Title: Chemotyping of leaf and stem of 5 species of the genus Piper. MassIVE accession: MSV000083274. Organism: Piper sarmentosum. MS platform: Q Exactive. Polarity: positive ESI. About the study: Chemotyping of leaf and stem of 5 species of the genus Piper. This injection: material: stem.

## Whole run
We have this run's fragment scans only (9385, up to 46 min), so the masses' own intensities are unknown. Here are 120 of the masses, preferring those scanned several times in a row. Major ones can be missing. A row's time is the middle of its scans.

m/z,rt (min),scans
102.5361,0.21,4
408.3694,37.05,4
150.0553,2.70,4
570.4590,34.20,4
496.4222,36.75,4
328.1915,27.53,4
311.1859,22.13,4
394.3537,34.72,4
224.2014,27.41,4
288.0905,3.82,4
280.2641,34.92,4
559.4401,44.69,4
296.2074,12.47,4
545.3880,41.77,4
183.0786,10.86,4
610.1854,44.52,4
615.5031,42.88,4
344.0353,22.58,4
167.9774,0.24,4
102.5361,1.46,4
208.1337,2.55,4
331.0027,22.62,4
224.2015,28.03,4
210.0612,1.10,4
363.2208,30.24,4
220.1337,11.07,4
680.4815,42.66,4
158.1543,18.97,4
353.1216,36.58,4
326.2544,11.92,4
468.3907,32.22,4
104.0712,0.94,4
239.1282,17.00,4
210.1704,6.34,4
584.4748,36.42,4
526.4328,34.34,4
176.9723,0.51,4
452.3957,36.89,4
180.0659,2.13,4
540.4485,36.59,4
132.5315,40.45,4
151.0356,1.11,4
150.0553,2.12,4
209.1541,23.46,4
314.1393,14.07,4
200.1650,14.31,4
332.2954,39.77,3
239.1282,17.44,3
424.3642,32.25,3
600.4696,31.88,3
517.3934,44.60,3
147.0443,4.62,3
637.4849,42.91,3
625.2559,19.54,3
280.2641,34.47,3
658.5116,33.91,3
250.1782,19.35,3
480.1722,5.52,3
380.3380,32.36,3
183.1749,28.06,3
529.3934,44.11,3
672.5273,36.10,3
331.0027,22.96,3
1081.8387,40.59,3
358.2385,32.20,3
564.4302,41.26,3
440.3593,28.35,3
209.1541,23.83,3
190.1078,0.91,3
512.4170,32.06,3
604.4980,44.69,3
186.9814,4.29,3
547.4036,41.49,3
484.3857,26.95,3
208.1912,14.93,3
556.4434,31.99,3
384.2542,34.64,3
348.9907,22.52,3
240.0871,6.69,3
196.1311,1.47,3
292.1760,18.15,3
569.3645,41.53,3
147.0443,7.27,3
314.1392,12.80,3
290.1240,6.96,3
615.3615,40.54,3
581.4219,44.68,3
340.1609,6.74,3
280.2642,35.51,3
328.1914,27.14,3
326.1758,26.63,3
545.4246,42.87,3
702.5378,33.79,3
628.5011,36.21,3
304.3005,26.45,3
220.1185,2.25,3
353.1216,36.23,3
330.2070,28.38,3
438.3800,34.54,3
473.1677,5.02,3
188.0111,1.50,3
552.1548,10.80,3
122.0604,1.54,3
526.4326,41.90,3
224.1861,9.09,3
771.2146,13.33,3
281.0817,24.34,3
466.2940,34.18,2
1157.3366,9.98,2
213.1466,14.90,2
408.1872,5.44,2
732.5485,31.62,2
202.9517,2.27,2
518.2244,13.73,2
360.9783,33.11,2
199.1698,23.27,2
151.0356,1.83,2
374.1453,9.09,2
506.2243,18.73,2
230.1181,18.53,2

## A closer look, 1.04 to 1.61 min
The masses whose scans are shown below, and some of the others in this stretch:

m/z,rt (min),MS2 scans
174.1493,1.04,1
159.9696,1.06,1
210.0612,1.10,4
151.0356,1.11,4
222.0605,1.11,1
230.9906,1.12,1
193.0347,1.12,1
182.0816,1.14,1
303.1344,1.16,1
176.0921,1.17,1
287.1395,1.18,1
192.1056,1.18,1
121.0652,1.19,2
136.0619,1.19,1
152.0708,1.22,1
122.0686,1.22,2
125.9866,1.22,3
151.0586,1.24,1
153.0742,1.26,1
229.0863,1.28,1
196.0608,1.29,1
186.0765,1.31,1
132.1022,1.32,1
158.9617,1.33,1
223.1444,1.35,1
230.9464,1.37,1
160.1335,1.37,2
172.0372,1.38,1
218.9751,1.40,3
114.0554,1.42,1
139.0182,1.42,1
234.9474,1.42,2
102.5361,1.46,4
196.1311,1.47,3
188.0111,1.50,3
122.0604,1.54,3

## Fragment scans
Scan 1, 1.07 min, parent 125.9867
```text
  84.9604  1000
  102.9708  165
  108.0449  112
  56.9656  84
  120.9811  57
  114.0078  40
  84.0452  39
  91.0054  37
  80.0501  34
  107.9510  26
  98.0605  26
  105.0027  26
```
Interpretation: Reads as calcium adduct ion (CaC3H4NO2+). (p = 0.65)

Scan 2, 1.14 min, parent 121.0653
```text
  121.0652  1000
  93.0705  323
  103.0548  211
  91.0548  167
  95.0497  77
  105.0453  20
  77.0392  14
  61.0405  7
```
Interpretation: Composition C8H9O+; not identified further. (p = 1.00).
Peaks: 77.0392: C6H5+ (loss of C2H4O); 91.0548: C7H7+ (loss of CH2O); 93.0705: C7H9+ (loss of CO); 95.0497: C6H7O+ (loss of C2H2); 103.0548: C8H7+ (loss of H2O); 121.0652: C8H9O+ precursor

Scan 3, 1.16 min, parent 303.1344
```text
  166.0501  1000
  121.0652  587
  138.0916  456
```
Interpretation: Likely formula C16H18N2O4 ([M+H]+, ion C16H19N2O4+). (p = 0.92).
Peaks: 121.0652: C8H9O+; 138.0916: C8H12NO+; 166.0501: C8H8NO3+

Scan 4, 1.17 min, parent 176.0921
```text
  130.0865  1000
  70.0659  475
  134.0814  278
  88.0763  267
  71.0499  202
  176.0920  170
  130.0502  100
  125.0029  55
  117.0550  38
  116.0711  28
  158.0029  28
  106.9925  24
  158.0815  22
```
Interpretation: Likely formula C7H13NO4 ([M+H]+, ion C7H14NO4+). (p = 0.99).
Ranked candidates for C7H13NO4 [M+H]+: 0.11 5-acetamido-2-hydroxypentanoic acid, CC(=O)NCCCC(O)C(=O)O; 0.07 2-acetamido-5-hydroxypentanoic acid, CC(=O)NC(CCCO)C(=O)O (in silico); 0.82 not listed
Peaks: 70.0659: C4H8N+; 71.0499: C4H7O+; 88.0763: C4H10NO+ (loss of C3H4O3); 130.0502: C5H8NO3+ (loss of C2H6O); 130.0865: C6H12NO2+ (loss of CH2O2); 134.0814: C5H12NO3+ (loss of C2H2O); 176.0920: C7H14NO4+ precursor

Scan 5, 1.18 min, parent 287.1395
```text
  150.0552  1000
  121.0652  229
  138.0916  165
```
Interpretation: Likely formula C16H18N2O3 ([M+H]+, ion C16H19N2O3+). (p = 0.99).
Peaks: 121.0652: C8H9O+; 138.0916: C8H12NO+; 150.0552: C8H8NO2+

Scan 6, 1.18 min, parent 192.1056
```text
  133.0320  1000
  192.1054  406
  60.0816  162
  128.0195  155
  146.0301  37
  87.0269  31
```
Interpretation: Composition C8H18NO2S+; not identified further. (p = 1.00).
Peaks: 60.0816: C3H10N+; 133.0320: C5H9O2S+ (loss of C3H9N); 192.1054: C8H18NO2S+ precursor

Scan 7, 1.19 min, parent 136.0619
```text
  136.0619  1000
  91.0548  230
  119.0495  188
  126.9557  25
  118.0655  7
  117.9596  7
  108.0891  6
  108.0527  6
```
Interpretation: Composition C5H6N5+; not identified further.

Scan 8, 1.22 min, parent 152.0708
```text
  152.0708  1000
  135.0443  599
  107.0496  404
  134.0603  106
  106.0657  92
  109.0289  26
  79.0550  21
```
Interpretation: Neutral formula C8H11NO3 ([M+H-H2O]+); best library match Norepinephrine, SMILES NCC(O)c1ccc(O)c(O)c1.
Peaks: 79.0550: C6H7+ (loss of C2H3NO2); 106.0657: C7H8N+ (loss of CH2O2); 107.0496: C7H7O+ (loss of CH3NO); 109.0289: C6H5O2+ (loss of C2H5N); 134.0603: C8H8NO+ (loss of H2O); 135.0443: C8H7O2+ (loss of NH3); 152.0708: C8H10NO2+ precursor

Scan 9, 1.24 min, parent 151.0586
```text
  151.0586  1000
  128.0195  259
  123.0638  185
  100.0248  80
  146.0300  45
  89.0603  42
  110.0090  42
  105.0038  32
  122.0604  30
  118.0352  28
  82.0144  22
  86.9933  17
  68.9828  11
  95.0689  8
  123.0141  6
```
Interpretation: Tentative composition C8H8NO2+. The selected precursor is its M+1 isotope peak.

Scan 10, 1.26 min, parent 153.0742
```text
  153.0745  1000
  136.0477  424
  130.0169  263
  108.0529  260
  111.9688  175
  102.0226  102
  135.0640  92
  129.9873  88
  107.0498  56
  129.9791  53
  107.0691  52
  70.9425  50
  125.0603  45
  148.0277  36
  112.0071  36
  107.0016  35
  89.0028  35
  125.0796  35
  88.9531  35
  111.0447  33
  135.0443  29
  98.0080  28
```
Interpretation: Composition C8H10NO2+; not identified further. The selected precursor is its M+1 isotope peak.

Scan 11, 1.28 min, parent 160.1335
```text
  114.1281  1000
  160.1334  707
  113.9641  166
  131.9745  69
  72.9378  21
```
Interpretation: Composition C8H18NO2+; not identified further. (p = 1.00). Class: Carboxylic acids and derivatives.
Peaks: 114.1281: C7H16N+ (loss of CH2O2); 160.1334: C8H18NO2+ precursor

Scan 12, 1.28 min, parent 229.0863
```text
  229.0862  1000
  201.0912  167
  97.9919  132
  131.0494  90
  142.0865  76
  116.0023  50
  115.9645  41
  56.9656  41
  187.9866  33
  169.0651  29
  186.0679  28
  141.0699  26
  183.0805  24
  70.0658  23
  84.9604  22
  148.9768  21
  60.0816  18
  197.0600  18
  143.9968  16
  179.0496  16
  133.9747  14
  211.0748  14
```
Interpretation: Losses from the precursor: CO to 201.0912, CH4O to 197.0600, CH2O2 to 183.0805, C2H4O2 to 169.0651. Low-mass fragments fit 141.0699 C11H9+.

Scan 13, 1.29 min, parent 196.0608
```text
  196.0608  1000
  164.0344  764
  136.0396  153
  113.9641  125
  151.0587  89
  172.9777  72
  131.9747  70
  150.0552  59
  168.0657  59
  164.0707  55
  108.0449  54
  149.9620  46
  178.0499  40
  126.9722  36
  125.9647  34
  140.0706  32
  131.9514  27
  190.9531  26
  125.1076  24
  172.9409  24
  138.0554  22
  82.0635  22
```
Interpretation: Likely formula C9H9NO4 ([M+H]+, ion C9H10NO4+). (p = 0.78).
Peaks: 108.0449: C6H6NO+ (loss of C3H4O3); 136.0396: C7H6NO2+ (loss of C2H4O2); 140.0706: C7H10NO2+ (loss of C2O2); 150.0552: C8H8NO2+ (loss of CH2O2); 164.0344: C8H6NO3+ (loss of CH4O); 168.0657: C8H10NO3+ (loss of CO); 178.0499: C9H8NO3+ (loss of H2O); 196.0608: C9H10NO4+ precursor

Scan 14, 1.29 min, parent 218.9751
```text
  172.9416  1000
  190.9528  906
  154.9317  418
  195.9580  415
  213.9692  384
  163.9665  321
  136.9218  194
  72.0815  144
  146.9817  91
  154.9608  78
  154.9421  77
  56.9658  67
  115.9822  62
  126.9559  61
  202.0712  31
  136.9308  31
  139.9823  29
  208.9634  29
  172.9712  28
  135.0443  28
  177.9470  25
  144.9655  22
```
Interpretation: Reads as inorganic or metal-containing ion. (p = 0.80)

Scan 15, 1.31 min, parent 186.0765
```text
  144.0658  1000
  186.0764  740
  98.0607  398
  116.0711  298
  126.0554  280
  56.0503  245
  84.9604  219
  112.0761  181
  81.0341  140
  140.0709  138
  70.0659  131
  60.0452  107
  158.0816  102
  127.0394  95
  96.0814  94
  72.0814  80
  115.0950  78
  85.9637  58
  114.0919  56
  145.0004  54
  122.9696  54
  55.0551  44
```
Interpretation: Composition C8H12NO4+; not identified further. (p = 0.99).
Ranked candidates for C8H13NO5 [M+H-H2O]+: 0.46 N2-Acetyl-aminoadipate, CC(=O)NC(CCCC(=O)O)C(=O)O; 0.54 not listed
Peaks: 55.0551: C4H7+; 56.0503: C3H6N+; 60.0452: C2H6NO+; 70.0659: C4H8N+; 72.0814: C4H10N+; 81.0341: C5H5O+; 96.0814: C6H10N+ (loss of C2H2O4); 98.0607: C5H8NO+ (loss of C3H4O3); 112.0761: C6H10NO+ (loss of C2H2O3); 114.0919: C6H12NO+ (loss of C2O3); 116.0711: C5H10NO2+ (loss of C3H2O2); 126.0554: C6H8NO2+ (loss of C2H4O2); 127.0394: C6H7O3+ (loss of C2H5NO); 140.0709: C7H10NO2+ (loss of CH2O2); 144.0658: C6H10NO3+ (loss of C2H2O); 158.0816: C7H12NO3+ (loss of CO); 186.0764: C8H12NO4+ precursor

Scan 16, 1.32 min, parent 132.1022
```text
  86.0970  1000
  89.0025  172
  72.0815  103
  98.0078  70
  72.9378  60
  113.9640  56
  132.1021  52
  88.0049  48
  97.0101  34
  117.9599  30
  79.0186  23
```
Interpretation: Likely formula C6H13NO2 ([M+H]+, ion C6H14NO2+). (p = 0.97). Class: Carboxylic acids and derivatives.
Ranked candidates for C6H13NO2 [M+H]+: 0.13 Leucine, CC(C)CC(N)C(=O)O; 0.06 Isoleucine, CCC(C)C(N)C(=O)O; 0.04 Norleucine, CCCCC(N)C(=O)O; 0.77 not listed
Peaks: 72.0815: C4H10N+ (loss of C2H4O2); 86.0970: C5H12N+ (loss of CH2O2); 132.1021: C6H14NO2+ precursor

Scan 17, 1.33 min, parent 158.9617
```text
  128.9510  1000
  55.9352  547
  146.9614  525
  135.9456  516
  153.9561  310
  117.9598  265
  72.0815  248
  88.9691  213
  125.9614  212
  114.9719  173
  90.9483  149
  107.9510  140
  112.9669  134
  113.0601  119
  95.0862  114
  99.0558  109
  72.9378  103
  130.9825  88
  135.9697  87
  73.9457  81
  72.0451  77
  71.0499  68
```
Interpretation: Reads as salt cluster ion. (p = 0.80)

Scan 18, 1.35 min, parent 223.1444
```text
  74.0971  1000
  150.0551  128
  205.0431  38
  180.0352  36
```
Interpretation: Composition C12H19N2O2+; not identified further. (p = 0.96).
Peaks: 74.0971: C4H12N+; 150.0551: C8H8NO2+ (loss of C4H11N)

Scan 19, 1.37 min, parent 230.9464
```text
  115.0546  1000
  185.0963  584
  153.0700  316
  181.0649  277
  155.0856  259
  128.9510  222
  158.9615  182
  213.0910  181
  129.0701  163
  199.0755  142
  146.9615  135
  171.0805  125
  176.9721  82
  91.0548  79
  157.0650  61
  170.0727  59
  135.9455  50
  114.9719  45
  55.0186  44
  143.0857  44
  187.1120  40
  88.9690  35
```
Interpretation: No annotation.

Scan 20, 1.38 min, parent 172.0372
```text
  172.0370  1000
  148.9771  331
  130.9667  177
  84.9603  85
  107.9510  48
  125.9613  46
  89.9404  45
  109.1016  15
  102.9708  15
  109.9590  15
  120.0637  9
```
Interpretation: Reads as inorganic or metal-containing ion. (p = 0.80)

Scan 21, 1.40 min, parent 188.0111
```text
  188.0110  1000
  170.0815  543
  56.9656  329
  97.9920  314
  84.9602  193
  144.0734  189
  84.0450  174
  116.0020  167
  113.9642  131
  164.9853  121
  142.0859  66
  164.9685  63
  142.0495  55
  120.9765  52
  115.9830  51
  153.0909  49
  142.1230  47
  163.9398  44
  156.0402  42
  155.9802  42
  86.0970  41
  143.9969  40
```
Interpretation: Reads as calcium adduct ion (CaC4H8N2O4+). (p = 0.65)

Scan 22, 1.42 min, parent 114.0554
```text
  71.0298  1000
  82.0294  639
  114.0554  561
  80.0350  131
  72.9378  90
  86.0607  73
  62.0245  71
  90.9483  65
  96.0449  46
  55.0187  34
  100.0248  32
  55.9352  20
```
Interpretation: Composition C5H8NO2+; not identified further. A better scan would help confirm this.

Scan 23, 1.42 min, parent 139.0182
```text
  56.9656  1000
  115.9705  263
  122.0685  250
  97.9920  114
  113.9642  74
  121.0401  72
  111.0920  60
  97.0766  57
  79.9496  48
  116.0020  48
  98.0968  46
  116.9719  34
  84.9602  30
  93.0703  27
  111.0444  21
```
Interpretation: Unknown.

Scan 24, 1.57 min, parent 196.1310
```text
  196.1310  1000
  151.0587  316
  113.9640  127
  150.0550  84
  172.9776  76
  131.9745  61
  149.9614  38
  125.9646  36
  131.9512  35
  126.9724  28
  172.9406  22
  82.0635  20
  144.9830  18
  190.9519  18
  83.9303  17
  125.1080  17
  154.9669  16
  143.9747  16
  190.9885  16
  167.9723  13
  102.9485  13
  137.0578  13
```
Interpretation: Low-mass fragments fit 125.1080 C7H13N2+.

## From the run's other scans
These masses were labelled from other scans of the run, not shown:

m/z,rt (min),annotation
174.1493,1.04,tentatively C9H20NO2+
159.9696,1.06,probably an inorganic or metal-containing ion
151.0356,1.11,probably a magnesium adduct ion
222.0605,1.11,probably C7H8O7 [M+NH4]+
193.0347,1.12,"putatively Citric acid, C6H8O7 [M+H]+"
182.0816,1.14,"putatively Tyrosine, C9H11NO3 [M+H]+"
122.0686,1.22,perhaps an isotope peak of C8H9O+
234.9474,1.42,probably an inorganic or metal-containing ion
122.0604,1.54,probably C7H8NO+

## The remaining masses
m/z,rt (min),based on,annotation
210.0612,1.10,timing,probably [M+NH4]+ of the molecule that gives 193.0347 (putatively Citric acid)
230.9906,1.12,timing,probably [M+K]+ of the molecule that gives 193.0347 (putatively Citric acid)
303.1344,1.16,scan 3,probably C16H18N2O4 [M+H]+
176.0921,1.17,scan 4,probably C7H13NO4 [M+H]+
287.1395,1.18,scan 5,probably C16H18N2O3 [M+H]+
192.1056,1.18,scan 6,C8H18NO2S+
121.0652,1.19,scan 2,C8H9O+
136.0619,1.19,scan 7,probably C5H6N5+
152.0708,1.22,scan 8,"putatively Norepinephrine, C8H11NO3 [M+H-H2O]+"
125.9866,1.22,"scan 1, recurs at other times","probably a calcium adduct ion (perhaps background, or a peak's tail)"
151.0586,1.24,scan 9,perhaps an isotope peak of C8H8NO2+
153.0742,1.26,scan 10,perhaps an isotope peak of C8H10NO2+
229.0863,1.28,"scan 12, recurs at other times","unassigned (perhaps background, or a peak's tail)"
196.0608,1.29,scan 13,probably C9H9NO4 [M+H]+
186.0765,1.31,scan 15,C8H12NO4+
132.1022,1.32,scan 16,probably C6H13NO2 [M+H]+
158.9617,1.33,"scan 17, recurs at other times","probably a salt cluster ion (perhaps background, or a peak's tail)"
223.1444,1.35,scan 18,C12H19N2O2+
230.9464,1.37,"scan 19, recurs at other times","unassigned (perhaps background, or a peak's tail)"
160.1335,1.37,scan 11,C8H18NO2+
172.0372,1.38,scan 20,probably an inorganic or metal-containing ion
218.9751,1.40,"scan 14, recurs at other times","probably an inorganic or metal-containing ion (perhaps background, or a peak's tail)"
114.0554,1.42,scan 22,probably C5H8NO2+
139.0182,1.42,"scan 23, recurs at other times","unassigned (perhaps background, or a peak's tail)"
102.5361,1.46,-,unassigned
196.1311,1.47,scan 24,unassigned
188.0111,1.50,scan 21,probably a calcium adduct ion

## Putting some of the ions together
- At 1.12 min, 3 masses probably come from one molecule, putatively Citric acid (C6H8O7): 193.0347 [M+H]+, 210.0612 [M+NH4]+ and 230.9906 [M+K]+.